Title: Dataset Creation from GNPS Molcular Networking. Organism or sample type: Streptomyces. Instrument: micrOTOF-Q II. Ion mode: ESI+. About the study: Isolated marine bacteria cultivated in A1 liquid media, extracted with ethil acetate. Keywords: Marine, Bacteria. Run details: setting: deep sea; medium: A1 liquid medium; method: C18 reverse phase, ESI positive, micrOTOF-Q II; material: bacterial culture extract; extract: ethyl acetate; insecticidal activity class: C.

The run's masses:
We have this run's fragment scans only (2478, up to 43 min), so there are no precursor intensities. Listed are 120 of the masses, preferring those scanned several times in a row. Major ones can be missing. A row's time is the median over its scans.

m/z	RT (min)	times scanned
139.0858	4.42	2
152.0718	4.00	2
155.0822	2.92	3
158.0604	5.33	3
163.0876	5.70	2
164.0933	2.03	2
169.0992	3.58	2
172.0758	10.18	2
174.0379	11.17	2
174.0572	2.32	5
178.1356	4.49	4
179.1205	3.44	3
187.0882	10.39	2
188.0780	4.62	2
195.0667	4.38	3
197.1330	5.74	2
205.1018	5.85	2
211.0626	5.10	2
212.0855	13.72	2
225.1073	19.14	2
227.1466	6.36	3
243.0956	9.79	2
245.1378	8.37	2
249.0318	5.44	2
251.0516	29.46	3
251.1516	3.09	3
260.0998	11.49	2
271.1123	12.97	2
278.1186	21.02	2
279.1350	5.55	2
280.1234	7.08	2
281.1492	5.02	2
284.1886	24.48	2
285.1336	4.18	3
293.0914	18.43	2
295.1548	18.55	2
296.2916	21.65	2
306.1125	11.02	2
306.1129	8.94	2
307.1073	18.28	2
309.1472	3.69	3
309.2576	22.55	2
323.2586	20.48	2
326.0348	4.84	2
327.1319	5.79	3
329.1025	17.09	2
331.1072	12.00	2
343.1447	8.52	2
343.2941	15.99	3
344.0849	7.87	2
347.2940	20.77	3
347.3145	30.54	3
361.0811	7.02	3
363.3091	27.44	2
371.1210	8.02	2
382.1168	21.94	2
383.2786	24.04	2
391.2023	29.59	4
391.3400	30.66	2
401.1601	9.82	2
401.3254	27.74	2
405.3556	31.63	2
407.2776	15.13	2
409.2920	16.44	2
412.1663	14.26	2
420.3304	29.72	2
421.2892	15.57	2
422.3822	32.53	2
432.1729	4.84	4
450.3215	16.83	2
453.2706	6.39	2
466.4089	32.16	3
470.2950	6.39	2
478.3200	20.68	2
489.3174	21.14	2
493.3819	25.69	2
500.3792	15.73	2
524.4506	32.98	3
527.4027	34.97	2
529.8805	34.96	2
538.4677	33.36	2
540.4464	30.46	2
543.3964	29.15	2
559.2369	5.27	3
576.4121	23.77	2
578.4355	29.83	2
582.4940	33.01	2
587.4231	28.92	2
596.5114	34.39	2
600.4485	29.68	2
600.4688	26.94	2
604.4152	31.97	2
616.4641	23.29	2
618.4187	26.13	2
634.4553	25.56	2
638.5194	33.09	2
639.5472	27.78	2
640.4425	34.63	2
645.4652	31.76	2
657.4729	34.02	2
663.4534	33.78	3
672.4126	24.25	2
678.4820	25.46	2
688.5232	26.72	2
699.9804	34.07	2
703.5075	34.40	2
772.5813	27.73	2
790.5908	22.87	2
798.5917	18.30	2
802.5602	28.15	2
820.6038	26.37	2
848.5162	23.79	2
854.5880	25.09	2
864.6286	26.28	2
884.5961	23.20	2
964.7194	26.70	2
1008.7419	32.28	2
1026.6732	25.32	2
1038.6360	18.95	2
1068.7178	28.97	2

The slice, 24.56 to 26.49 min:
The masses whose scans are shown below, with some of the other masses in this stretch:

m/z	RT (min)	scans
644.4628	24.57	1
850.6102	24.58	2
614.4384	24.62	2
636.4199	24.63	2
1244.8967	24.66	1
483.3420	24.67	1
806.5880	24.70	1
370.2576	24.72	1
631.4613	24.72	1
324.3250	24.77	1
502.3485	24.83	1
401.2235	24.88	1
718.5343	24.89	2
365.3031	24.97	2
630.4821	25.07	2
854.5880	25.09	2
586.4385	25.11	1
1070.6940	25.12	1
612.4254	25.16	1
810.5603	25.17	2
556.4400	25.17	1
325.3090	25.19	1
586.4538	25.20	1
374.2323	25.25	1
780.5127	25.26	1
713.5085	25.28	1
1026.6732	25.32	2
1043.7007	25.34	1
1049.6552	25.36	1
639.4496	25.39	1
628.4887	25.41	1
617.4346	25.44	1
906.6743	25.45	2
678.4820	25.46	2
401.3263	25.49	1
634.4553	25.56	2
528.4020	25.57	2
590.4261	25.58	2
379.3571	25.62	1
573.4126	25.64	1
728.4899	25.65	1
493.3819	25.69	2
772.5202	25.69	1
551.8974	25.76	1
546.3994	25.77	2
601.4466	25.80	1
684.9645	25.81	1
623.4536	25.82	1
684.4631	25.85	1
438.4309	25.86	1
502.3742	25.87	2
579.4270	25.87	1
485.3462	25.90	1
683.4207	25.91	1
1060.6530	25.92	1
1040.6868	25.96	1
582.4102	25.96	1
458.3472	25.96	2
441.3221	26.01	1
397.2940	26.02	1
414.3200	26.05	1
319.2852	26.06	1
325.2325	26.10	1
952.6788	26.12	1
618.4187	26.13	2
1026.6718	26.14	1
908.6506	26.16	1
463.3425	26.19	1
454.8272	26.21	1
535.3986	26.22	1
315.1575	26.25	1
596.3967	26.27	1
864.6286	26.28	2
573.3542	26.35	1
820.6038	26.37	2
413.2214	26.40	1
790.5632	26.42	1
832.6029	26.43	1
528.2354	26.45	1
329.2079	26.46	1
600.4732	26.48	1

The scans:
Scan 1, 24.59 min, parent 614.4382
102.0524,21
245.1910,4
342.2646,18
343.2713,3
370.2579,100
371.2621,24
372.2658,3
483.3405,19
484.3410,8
Ion C32H60N3O8+, likely [M+H]+ of C32H59N3O8; structure open. Confidence 0.79. Class: Polypeptides.
Assigned peaks: m/z 342.2646 C19H36NO4+; m/z 370.2579 C20H36NO5+; m/z 483.3405 C26H47N2O6+

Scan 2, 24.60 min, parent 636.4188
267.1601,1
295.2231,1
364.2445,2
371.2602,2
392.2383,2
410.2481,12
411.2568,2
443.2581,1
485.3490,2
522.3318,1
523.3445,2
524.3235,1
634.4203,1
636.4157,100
Elutes with scan 1, and together they fit one molecule, C32H59N3O8, as [M+H]+ there and [M+Na]+ here. So this ion is probably C32H59N3NaO8+.
Assigned peaks: m/z 443.2581 C21H40NaO8+; m/z 636.4157 C32H59N3NaO8+ precursor

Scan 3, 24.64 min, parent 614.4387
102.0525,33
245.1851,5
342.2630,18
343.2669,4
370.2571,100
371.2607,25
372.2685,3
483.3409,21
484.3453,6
Ion C32H60N3O8+, likely [M+H]+ of C32H59N3O8; structure open. Confidence 0.79. Class: Polypeptides.
Assigned peaks: m/z 245.1851 C12H25N2O3+; m/z 342.2630 C19H36NO4+; m/z 370.2571 C20H36NO5+; m/z 483.3409 C26H47N2O6+

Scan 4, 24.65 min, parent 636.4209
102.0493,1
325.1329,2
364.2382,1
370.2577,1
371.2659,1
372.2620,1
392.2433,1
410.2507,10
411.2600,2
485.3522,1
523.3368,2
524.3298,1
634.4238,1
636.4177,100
Elutes with scan 1, and the two masses fit one molecule, C32H59N3O8, as [M+H]+ there and [M+Na]+ here. So this ion is probably C32H59N3NaO8+.
Assigned peaks: m/z 370.2577 C20H36NO5+; m/z 371.2659 C21H36N2NaO2+; m/z 372.2620 C20H35N3NaO2+; m/z 392.2433 C22H34NO5+; m/z 485.3522 C24H50N2NaO6+; m/z 636.4177 C32H59N3NaO8+ precursor

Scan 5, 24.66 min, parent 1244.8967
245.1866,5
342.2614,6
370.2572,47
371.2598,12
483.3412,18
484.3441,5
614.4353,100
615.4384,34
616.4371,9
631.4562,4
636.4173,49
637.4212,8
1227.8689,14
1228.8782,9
Comes out with scan 1, and the two masses fit one molecule, C32H59N3O8, as [M+H]+ there and [2M+NH4]+ here. That would make the ion C64H122N7O16+.

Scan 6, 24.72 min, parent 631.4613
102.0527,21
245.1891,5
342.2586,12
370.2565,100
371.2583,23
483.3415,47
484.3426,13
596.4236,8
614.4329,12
Ion formula probably C32H63N4O8+. Confidence 0.60.
Assigned peaks: m/z 245.1891 C17H25O+; m/z 370.2565 C20H36NO5+; m/z 596.4236 C32H58N3O7+; m/z 614.4329 C32H60N3O8+

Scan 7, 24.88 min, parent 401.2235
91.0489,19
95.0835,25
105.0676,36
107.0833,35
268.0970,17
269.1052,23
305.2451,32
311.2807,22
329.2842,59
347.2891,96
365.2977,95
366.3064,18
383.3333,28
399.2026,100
Unassigned.

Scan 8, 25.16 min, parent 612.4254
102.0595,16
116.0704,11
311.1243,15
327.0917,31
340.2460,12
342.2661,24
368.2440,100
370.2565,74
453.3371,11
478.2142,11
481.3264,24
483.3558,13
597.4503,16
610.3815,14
By mass alone: 116.0704 C5H10NO2+.

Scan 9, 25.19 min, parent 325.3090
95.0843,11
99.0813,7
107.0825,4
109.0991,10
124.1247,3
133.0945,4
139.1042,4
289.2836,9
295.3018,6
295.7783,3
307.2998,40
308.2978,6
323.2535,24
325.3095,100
Ion C21H41O2+, likely [M+H]+ of C21H40O2; structure open.

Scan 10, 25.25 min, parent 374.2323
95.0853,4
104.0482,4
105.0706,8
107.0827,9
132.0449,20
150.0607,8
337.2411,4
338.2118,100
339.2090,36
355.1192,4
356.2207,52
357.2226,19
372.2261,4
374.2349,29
Ion C22H32NO4+, likely [M+H]+ of C22H31NO4; structure open. Confidence 0.73.
Assigned peaks: m/z 95.0853 C7H11+; m/z 105.0706 C8H9+; m/z 132.0449 C8H6NO+; m/z 338.2118 C22H28NO2+; m/z 356.2207 C22H30NO3+; m/z 374.2349 C22H32NO4+ precursor

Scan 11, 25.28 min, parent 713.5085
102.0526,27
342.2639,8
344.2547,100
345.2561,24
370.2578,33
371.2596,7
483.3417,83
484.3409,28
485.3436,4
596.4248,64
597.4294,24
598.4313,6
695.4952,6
Ion C37H69N4O9+, likely [M+H]+ of C37H68N4O9; structure open. Confidence 0.96. Class: Carboxylic acids and derivatives.
Assigned peaks: m/z 342.2639 C19H36NO4+; m/z 370.2578 C20H36NO5+; m/z 483.3417 C26H47N2O6+; m/z 596.4248 C32H58N3O7+; m/z 695.4952 C37H67N4O8+

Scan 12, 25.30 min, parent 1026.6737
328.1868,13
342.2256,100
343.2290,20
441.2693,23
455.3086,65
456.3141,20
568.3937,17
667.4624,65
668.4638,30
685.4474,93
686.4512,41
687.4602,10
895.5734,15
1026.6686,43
[M+H]+ of C51H91N7O14; a weak lead is CC(C)CCCCCCCC(O)CC(=O)NC(CCC(=O)O)C(=O)NC(CC(C)C)C(=O)NC(CC(C)C)C(=O)NC(C(=O)NC(CC(=O)O)C(=O)NC(CC(C)C)C(=O)NC(CC(C)C)C(=O)O)C(C)C or something close to it. Confidence 0.51. Class: Carboxylic acids and derivatives.
Chance of each structure for C51H91N7O14 [M+H]+: 0.31 CC(C)CCCCCCCC(O)CC(=O)NC(CCC(=O)O)C(=O)NC(CC(C)C)C(=O)NC(CC(C)C)C(=O)NC(C(=O)NC(CC(=O)O)C(=O)NC(CC(C)C)C(=O)NC(CC(C)C)C(=O)O)C(C)C; 0.69 other

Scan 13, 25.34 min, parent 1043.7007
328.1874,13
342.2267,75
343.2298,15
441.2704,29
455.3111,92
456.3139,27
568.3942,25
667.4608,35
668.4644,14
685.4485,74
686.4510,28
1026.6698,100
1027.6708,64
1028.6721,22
Elutes with scan 12, and together they fit one molecule, C51H91N7O14, as [M+H]+ there and [M+NH4]+ here. So this ion is probably C51H95N8O14+.
Assigned peaks: m/z 1026.6698 C51H92N7O14+; m/z 1027.6708 C51H93N7O14+•

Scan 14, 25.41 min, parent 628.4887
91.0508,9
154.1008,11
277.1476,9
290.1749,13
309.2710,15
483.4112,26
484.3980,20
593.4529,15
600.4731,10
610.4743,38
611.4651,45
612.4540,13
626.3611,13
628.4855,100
Losses from the precursor: H2O to 610.4743.

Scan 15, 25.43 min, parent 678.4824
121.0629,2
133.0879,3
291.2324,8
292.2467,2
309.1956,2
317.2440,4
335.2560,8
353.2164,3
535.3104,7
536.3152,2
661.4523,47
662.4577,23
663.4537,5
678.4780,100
Ion C35H68NO11+, likely [M+NH4]+ of C35H64O11; structure open. A better scan would help confirm this. Confidence 0.80.
Chance of each structure for C35H64O11 [M+NH4]+: 0.40 CCCCCCCCCc1ccc(OCCOCCOCCOCCOCCOCCOCCOCCOCCOCCO)cc1; 0.04 CC(C)CCCCCCc1ccc(OCCOCCOCCOCCOCCOCCOCCOCCOCCOCCO)cc1; 0.03 CCCCCCCCCc1ccccc1OCCOCCOCCOCCOCCOCCOCCOCCOCCOCCO; 0.03 CC(C)C(C)CC(C)(C)c1ccc(OCCOCCOCCOCCOCCOCCOCCOCCOCCOCCO)cc1; 0.03 CCCCCCC(C)(C)c1ccc(OCCOCCOCCOCCOCCOCCOCCOCCOCCOCCO)cc1; 0.47 other
Assigned peaks: m/z 291.2324 C19H31O2+; m/z 317.2440 C21H33O2+; m/z 335.2560 C21H35O3+; m/z 353.2164 C16H33O8+; m/z 535.3104 C26H47O11+; m/z 661.4523 C35H65O11+; m/z 678.4780 C35H68NO11+ precursor

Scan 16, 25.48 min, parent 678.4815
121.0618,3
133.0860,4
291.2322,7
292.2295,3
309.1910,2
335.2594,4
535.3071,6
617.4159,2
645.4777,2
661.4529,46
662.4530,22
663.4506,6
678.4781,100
Ion C35H68NO11+, likely [M+NH4]+ of C35H64O11; structure open. Confidence 0.93.
Chance of each structure for C35H64O11 [M+NH4]+: 0.49 CCCCCCCCCc1ccc(OCCOCCOCCOCCOCCOCCOCCOCCOCCOCCO)cc1; 0.04 CC(C)CCCCCCc1ccc(OCCOCCOCCOCCOCCOCCOCCOCCOCCOCCO)cc1; 0.04 CCCCCCCCCc1ccccc1OCCOCCOCCOCCOCCOCCOCCOCCOCCOCCO; 0.04 CC(C)C(C)CC(C)(C)c1ccc(OCCOCCOCCOCCOCCOCCOCCOCCOCCOCCO)cc1; 0.04 CCCCCCC(C)(C)c1ccc(OCCOCCOCCOCCOCCOCCOCCOCCOCCOCCO)cc1; 0.35 other
Assigned peaks: m/z 133.0860 C6H13O3+; m/z 291.2322 C19H31O2+; m/z 535.3071 C26H47O11+; m/z 661.4529 C35H65O11+; m/z 678.4781 C35H68NO11+ precursor

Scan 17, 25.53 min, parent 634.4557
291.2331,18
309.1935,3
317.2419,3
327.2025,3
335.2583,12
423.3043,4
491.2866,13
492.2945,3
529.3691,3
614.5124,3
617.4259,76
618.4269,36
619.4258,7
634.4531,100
Tentatively Nonoxynol-9, CCCCCCCCCc1ccc(OCCOCCOCCOCCOCCOCCOCCOCCOCCO)cc1 (C33H60O10, [M+NH4]+). Confidence 0.51.
Chance of each structure for C33H60O10 [M+NH4]+: 0.51 Nonoxynol-9, CCCCCCCCCc1ccc(OCCOCCOCCOCCOCCOCCOCCOCCOCCO)cc1; 0.08 CCC(C)CCC(CC)c1ccc(OCCOCCOCCOCCOCCOCCOCCOCCOCCO)cc1; 0.07 CCC(C)CC(C)(CC)c1ccc(OCCOCCOCCOCCOCCOCCOCCOCCOCCO)cc1; 0.03 CCCCCCC(C)(C)c1ccc(OCCOCCOCCOCCOCCOCCOCCOCCOCCO)cc1; 0.31 other
Assigned peaks: m/z 335.2583 C21H35O3+; m/z 529.3691 C29H53O8+; m/z 617.4259 C33H61O10+; m/z 634.4531 C33H64NO10+ precursor

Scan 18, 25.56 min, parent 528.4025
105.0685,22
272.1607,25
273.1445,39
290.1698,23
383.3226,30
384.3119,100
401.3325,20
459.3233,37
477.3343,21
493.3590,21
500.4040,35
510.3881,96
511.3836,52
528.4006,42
Ion C28H54N3O6+, likely [M+H]+ of C28H53N3O6; structure open. Confidence 0.82.
Assigned peaks: m/z 105.0685 C8H9+; m/z 273.1445 C12H21N2O5+; m/z 290.1698 C12H24N3O5+; m/z 383.3226 C22H43N2O3+; m/z 401.3325 C22H45N2O4+; m/z 493.3590 C28H49N2O5+; m/z 500.4040 C27H54N3O5+; m/z 510.3881 C28H52N3O5+; m/z 528.4006 C28H54N3O6+ precursor

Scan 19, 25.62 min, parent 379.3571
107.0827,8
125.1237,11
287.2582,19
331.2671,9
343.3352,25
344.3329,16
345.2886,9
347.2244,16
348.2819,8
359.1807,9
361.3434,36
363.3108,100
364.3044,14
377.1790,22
Losses from the precursor: H2O to 361.3434, 2 H2O to 343.3352.

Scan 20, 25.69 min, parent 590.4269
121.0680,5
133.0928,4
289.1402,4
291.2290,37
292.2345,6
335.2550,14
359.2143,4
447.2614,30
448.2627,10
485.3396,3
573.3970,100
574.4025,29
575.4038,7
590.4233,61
Ion formula probably C31H60NO9+. Confidence 0.57.
Chance of each structure for C31H56O9 [M+NH4]+: 0.13 CCCCCCCCCc1ccc(OCCOCCOCCOCCOCCOCCOCCOCCO)cc1; 0.07 CCCCCCC(C)(C)c1ccc(OCCOCCOCCOCCOCCOCCOCCOCCO)cc1; 0.80 other
Assigned peaks: m/z 289.1402 C17H21O4+; m/z 291.2290 C19H31O2+; m/z 573.3970 C31H57O9+; m/z 590.4233 C31H60NO9+ precursor

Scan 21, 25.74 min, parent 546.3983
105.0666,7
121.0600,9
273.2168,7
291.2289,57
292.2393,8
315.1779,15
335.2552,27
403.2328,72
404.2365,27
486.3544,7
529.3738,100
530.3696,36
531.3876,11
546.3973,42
Composition C29H56NO8+; not identified further. Confidence 0.92.
Assigned peaks: m/z 291.2289 C19H31O2+; m/z 315.1779 C16H27O6+; m/z 403.2328 C20H35O8+; m/z 529.3738 C29H53O8+; m/z 530.3696 C28H52NO8+; m/z 546.3973 C29H56NO8+ precursor

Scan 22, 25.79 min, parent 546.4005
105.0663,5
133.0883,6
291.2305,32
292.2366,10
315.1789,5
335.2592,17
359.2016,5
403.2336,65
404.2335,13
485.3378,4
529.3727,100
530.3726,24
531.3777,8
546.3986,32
Ion C29H56NO8+, likely [M+NH4]+ of C29H52O8; structure open. Confidence 0.88.
Chance of each structure for C29H52O8 [M+NH4]+: 0.08 CCCCCCC(C)(C)c1ccc(OCCOCCOCCOCCOCCOCCOCCO)cc1; 0.05 CCCCCCCCCc1ccc(OCCOCCOCCOCCOCCOCCOCCO)cc1; 0.87 other
Assigned peaks: m/z 291.2305 C19H31O2+; m/z 315.1789 C16H27O6+; m/z 403.2336 C20H35O8+; m/z 529.3727 C29H53O8+; m/z 546.3986 C29H56NO8+ precursor

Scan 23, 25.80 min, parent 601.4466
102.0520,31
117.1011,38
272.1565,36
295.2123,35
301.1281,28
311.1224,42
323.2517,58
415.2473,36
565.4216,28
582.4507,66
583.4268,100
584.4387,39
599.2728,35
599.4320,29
Losses from the precursor: 2 H2O to 565.4216. By mass alone: 117.1011 C5H13N2O+.

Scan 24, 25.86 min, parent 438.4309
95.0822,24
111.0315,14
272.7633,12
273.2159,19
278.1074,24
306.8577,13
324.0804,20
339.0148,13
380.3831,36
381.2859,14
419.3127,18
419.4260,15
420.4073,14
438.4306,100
Ion formula probably C28H56NO2+. Some main peaks are unassigned, so the spectrum may be mixed.

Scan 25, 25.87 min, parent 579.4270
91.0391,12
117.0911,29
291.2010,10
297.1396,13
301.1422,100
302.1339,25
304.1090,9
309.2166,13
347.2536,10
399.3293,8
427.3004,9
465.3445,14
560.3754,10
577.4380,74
By mass alone: 117.0911 C6H13O2+, 91.0391 C3H7O3+.

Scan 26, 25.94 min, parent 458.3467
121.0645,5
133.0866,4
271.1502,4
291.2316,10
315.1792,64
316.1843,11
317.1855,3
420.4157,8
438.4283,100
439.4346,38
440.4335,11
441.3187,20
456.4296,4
Composition C25H48NO6+; not identified further. A better scan would help confirm this. Some main peaks are unassigned, so the spectrum may be mixed.

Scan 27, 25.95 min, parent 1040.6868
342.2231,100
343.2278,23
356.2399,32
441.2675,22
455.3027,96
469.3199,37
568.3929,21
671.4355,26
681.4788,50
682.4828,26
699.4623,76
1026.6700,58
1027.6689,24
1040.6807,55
Ion formula probably C52H94N7O14+. Confidence 0.69.
Chance of each structure for C52H93N7O14 [M+H]+: 0.18 Gageostatin A, CCC(C)CCCCCCCC(O)CC(=O)NC(CCC(=O)O)C(=O)NC(CC(C)C)C(=O)NC(CC(C)C)C(=O)NC(C(=O)NC(CC(=O)O)C(=O)NC(CC(C)C)C(=O)NC(CC(C)C)C(=O)O)C(C)C; 0.16 CC(C)CCCCCCCC(O)CC(=O)NC(CCC(=O)O)C(=O)NC(CC(=O)NC(CC(C)C)C(=O)NC(C(=O)NC(CC(=O)O)C(=O)NC(CC(C)C)C(=O)NC(CC(C)C)C(=O)O)C(C)C)CC(C)C; 0.09 CC(C)CCCCCCCCC(O)CC(=O)NC(CCC(=O)O)C(=O)NC(CC(C)C)C(=O)NC(CC(C)C)C(=O)NC(C(=O)NC(CC(=O)O)C(=O)NC(CC(C)C)C(=O)NC(CC(C)C)C(=O)O)C(C)C; 0.05 CCCCCCCCCCCC(O)CC(=O)NC(CCC(=O)O)C(=O)NC(CC(C)C)C(=O)NC(CC(C)C)C(=O)NC(C(=O)NC(CC(=O)O)C(=O)NC(CC(C)C)C(=O)NC(CC(C)C)C(=O)O)C(C)C; 0.52 other
Assigned peaks: m/z 1026.6700 C51H92N7O14+; m/z 1027.6689 C51H93N7O14+•; m/z 1040.6807 C52H94N7O14+ precursor

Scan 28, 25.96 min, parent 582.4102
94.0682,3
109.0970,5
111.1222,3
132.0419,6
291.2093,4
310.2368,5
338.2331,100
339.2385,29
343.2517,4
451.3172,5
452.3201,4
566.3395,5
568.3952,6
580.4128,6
Ion C31H56N3O7+, likely [M+H]+ of C31H55N3O7; structure open. Confidence 0.75.
Chance of each structure for C31H55N3O7 [M+H]+: 0.48 CCCCCCCCCCCC1CC(=O)NC(CCC(=O)O)C(=O)NC(CC(C)C)C(=O)NC(CC(C)C)C(=O)O1; 0.52 other
Assigned peaks: m/z 310.2368 C18H32NO3+; m/z 338.2331 C19H32NO4+; m/z 568.3952 C30H54N3O7+

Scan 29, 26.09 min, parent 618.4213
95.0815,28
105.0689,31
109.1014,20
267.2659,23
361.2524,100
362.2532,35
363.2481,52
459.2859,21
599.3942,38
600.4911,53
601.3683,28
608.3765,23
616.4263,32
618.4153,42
By mass alone: 109.1014 C8H13+, 105.0689 C8H9+.

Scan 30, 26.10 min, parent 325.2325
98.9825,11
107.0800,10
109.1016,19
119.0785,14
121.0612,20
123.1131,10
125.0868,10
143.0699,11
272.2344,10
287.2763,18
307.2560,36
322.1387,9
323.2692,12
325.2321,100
By mass alone: 109.1016 C8H13+, 107.0800 C3H11N2O2+.

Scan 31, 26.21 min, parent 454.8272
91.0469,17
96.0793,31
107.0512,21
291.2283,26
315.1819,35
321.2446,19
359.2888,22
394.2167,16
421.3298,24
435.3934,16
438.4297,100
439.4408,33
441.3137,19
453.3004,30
Unknown.

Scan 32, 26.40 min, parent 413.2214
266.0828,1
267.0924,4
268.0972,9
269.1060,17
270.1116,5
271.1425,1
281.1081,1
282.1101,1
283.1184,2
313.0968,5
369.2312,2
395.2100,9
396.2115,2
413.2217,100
[M+H]+ of C27H28N2O2, probably 8-[4-(acridin-9-ylamino)phenyl]octanoic acid, O=C(O)CCCCCCCc1ccc(Nc2c3ccccc3nc3ccccc23)cc1. Confidence 0.71.
Chance of each structure for C27H28N2O2 [M+H]+: 0.71 8-[4-(acridin-9-ylamino)phenyl]octanoic acid, O=C(O)CCCCCCCc1ccc(Nc2c3ccccc3nc3ccccc23)cc1; 0.29 other
Assigned peaks: m/z 267.0924 C19H11N2+; m/z 268.0972 C19H12N2+•; m/z 269.1060 C19H13N2+; m/z 271.1425 C16H19N2O2+; m/z 281.1081 C20H13N2+; m/z 313.0968 C20H13N2O2+; m/z 369.2312 C26H29N2+; m/z 395.2100 C27H27N2O+; m/z 413.2217 C27H29N2O2+ precursor

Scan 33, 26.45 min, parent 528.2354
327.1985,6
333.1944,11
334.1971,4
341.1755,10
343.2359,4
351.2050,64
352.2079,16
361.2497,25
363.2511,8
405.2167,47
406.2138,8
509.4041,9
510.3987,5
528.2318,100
Tentative formulas, best first: C25H39NO9P+, score 0.29.

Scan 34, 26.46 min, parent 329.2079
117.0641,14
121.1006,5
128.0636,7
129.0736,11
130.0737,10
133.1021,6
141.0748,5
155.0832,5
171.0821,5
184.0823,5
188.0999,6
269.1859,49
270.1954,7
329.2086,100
Losses from the precursor: C2H4O2 to 269.1859. By mass alone: 121.1006 C9H13+.

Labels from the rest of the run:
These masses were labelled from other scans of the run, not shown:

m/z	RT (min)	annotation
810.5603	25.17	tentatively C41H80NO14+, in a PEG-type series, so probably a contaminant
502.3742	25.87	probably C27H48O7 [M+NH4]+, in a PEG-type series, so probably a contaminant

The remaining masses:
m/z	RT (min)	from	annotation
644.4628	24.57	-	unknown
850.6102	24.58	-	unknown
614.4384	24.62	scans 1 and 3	probably C32H59N3O8 [M+H]+
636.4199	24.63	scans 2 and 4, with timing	probably [M+Na]+ of the molecule that gives 614.4384 (C32H59N3O8)
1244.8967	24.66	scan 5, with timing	probably [2M+NH4]+ of the molecule that gives 614.4384 (C32H59N3O8)
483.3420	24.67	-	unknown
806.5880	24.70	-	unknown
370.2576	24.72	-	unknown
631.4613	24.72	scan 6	tentatively C32H63N4O8+
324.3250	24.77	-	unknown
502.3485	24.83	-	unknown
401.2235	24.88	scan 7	unknown
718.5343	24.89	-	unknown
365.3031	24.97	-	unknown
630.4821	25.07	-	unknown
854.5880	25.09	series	likely an ethoxylated polymer, in a series with steps of C2H4O
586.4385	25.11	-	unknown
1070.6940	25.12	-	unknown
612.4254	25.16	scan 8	unknown
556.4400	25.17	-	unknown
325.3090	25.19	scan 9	probably C21H40O2 [M+H]+
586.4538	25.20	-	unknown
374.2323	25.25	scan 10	probably C22H31NO4 [M+H]+
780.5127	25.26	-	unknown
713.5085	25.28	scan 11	probably C37H68N4O9 [M+H]+
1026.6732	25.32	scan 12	tentatively CC(C)CCCCCCCC(O)CC(=O)NC(CCC(=O)O)C(=O)NC(CC(C)C)C(=O)NC(CC(C)C)C(=O)NC(C(=O)NC(CC(=O)O)C(=O)NC(CC(C)C)C(=O)NC(CC(C)C)C(=O)O)C(C)C or an isomer, C51H91N7O14 [M+H]+
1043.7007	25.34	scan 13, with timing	probably [M+NH4]+ of the molecule that gives 1026.6732 (C51H91N7O14)
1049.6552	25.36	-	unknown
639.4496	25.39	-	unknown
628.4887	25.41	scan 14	unknown
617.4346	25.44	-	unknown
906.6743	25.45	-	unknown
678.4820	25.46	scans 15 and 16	probably C35H64O11 [M+NH4]+, in a PEG-type series, so probably a contaminant
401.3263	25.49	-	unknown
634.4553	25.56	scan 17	tentatively Nonoxynol-9, C33H60O10 [M+NH4]+, usually a lab contaminant
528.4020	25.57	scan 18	probably C28H53N3O6 [M+H]+
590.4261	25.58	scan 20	tentatively C31H60NO9+, in a PEG-type series, so probably a contaminant
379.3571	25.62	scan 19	unknown
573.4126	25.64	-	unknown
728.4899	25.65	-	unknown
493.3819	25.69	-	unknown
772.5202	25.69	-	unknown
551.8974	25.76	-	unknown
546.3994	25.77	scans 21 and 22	probably C29H52O8 [M+NH4]+, in a PEG-type series, so probably a contaminant
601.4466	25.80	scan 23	unknown
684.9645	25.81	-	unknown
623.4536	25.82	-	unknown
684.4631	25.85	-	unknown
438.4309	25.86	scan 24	tentatively C28H56NO2+ (the spectrum may be mixed)
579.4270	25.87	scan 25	unknown
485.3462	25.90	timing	probably [M+H]+ of the molecule that gives 502.3742 (C27H48O7), in a PEG-type series, so probably a contaminant
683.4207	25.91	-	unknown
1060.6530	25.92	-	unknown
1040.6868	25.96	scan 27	tentatively C52H94N7O14+
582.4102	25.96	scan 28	probably C31H55N3O7 [M+H]+
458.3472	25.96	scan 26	probably C25H48NO6+ (the spectrum may be mixed), in a PEG-type series, so probably a contaminant
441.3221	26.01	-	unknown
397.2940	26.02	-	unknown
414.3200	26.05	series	likely an ethoxylated polymer, in a series with steps of C2H4O
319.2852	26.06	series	likely an ethoxylated polymer, in a series with steps of C2H4O
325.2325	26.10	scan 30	unknown
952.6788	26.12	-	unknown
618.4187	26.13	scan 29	unknown
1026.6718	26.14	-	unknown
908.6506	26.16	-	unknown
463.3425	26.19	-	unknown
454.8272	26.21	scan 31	unknown
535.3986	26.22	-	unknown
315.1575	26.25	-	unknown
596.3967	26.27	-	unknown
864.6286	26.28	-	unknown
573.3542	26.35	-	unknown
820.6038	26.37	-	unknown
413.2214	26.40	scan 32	likely 8-[4-(acridin-9-ylamino)phenyl]octanoic acid, C27H28N2O2 [M+H]+
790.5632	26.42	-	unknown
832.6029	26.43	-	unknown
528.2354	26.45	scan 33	unknown
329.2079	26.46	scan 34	unknown
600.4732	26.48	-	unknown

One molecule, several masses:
- At 24.62 min, 3 masses probably come from one molecule, C32H59N3O8: 614.4384 [M+H]+, 636.4199 [M+Na]+ and 1244.8967 [2M+NH4]+.
- At 25.32 min, 2 masses probably come from one molecule, tentatively CC(C)CCCCCCCC(O)CC(=O)NC(CCC(=O)O)C(=O)NC(CC(C)C)C(=O)NC(CC(C)C)C(=O)NC(C(=O)NC(CC(=O)O)C(=O)NC(CC(C)C)C(=O)NC(CC(C)C)C(=O)O)C(C)C or an isomer (C51H91N7O14): 1026.6732 [M+H]+ and 1043.7007 [M+NH4]+.
- At 25.87 min, 2 masses probably come from one molecule, C27H48O7, in a PEG-type series, so probably a contaminant: 502.3742 [M+NH4]+ and 485.3462 [M+H]+.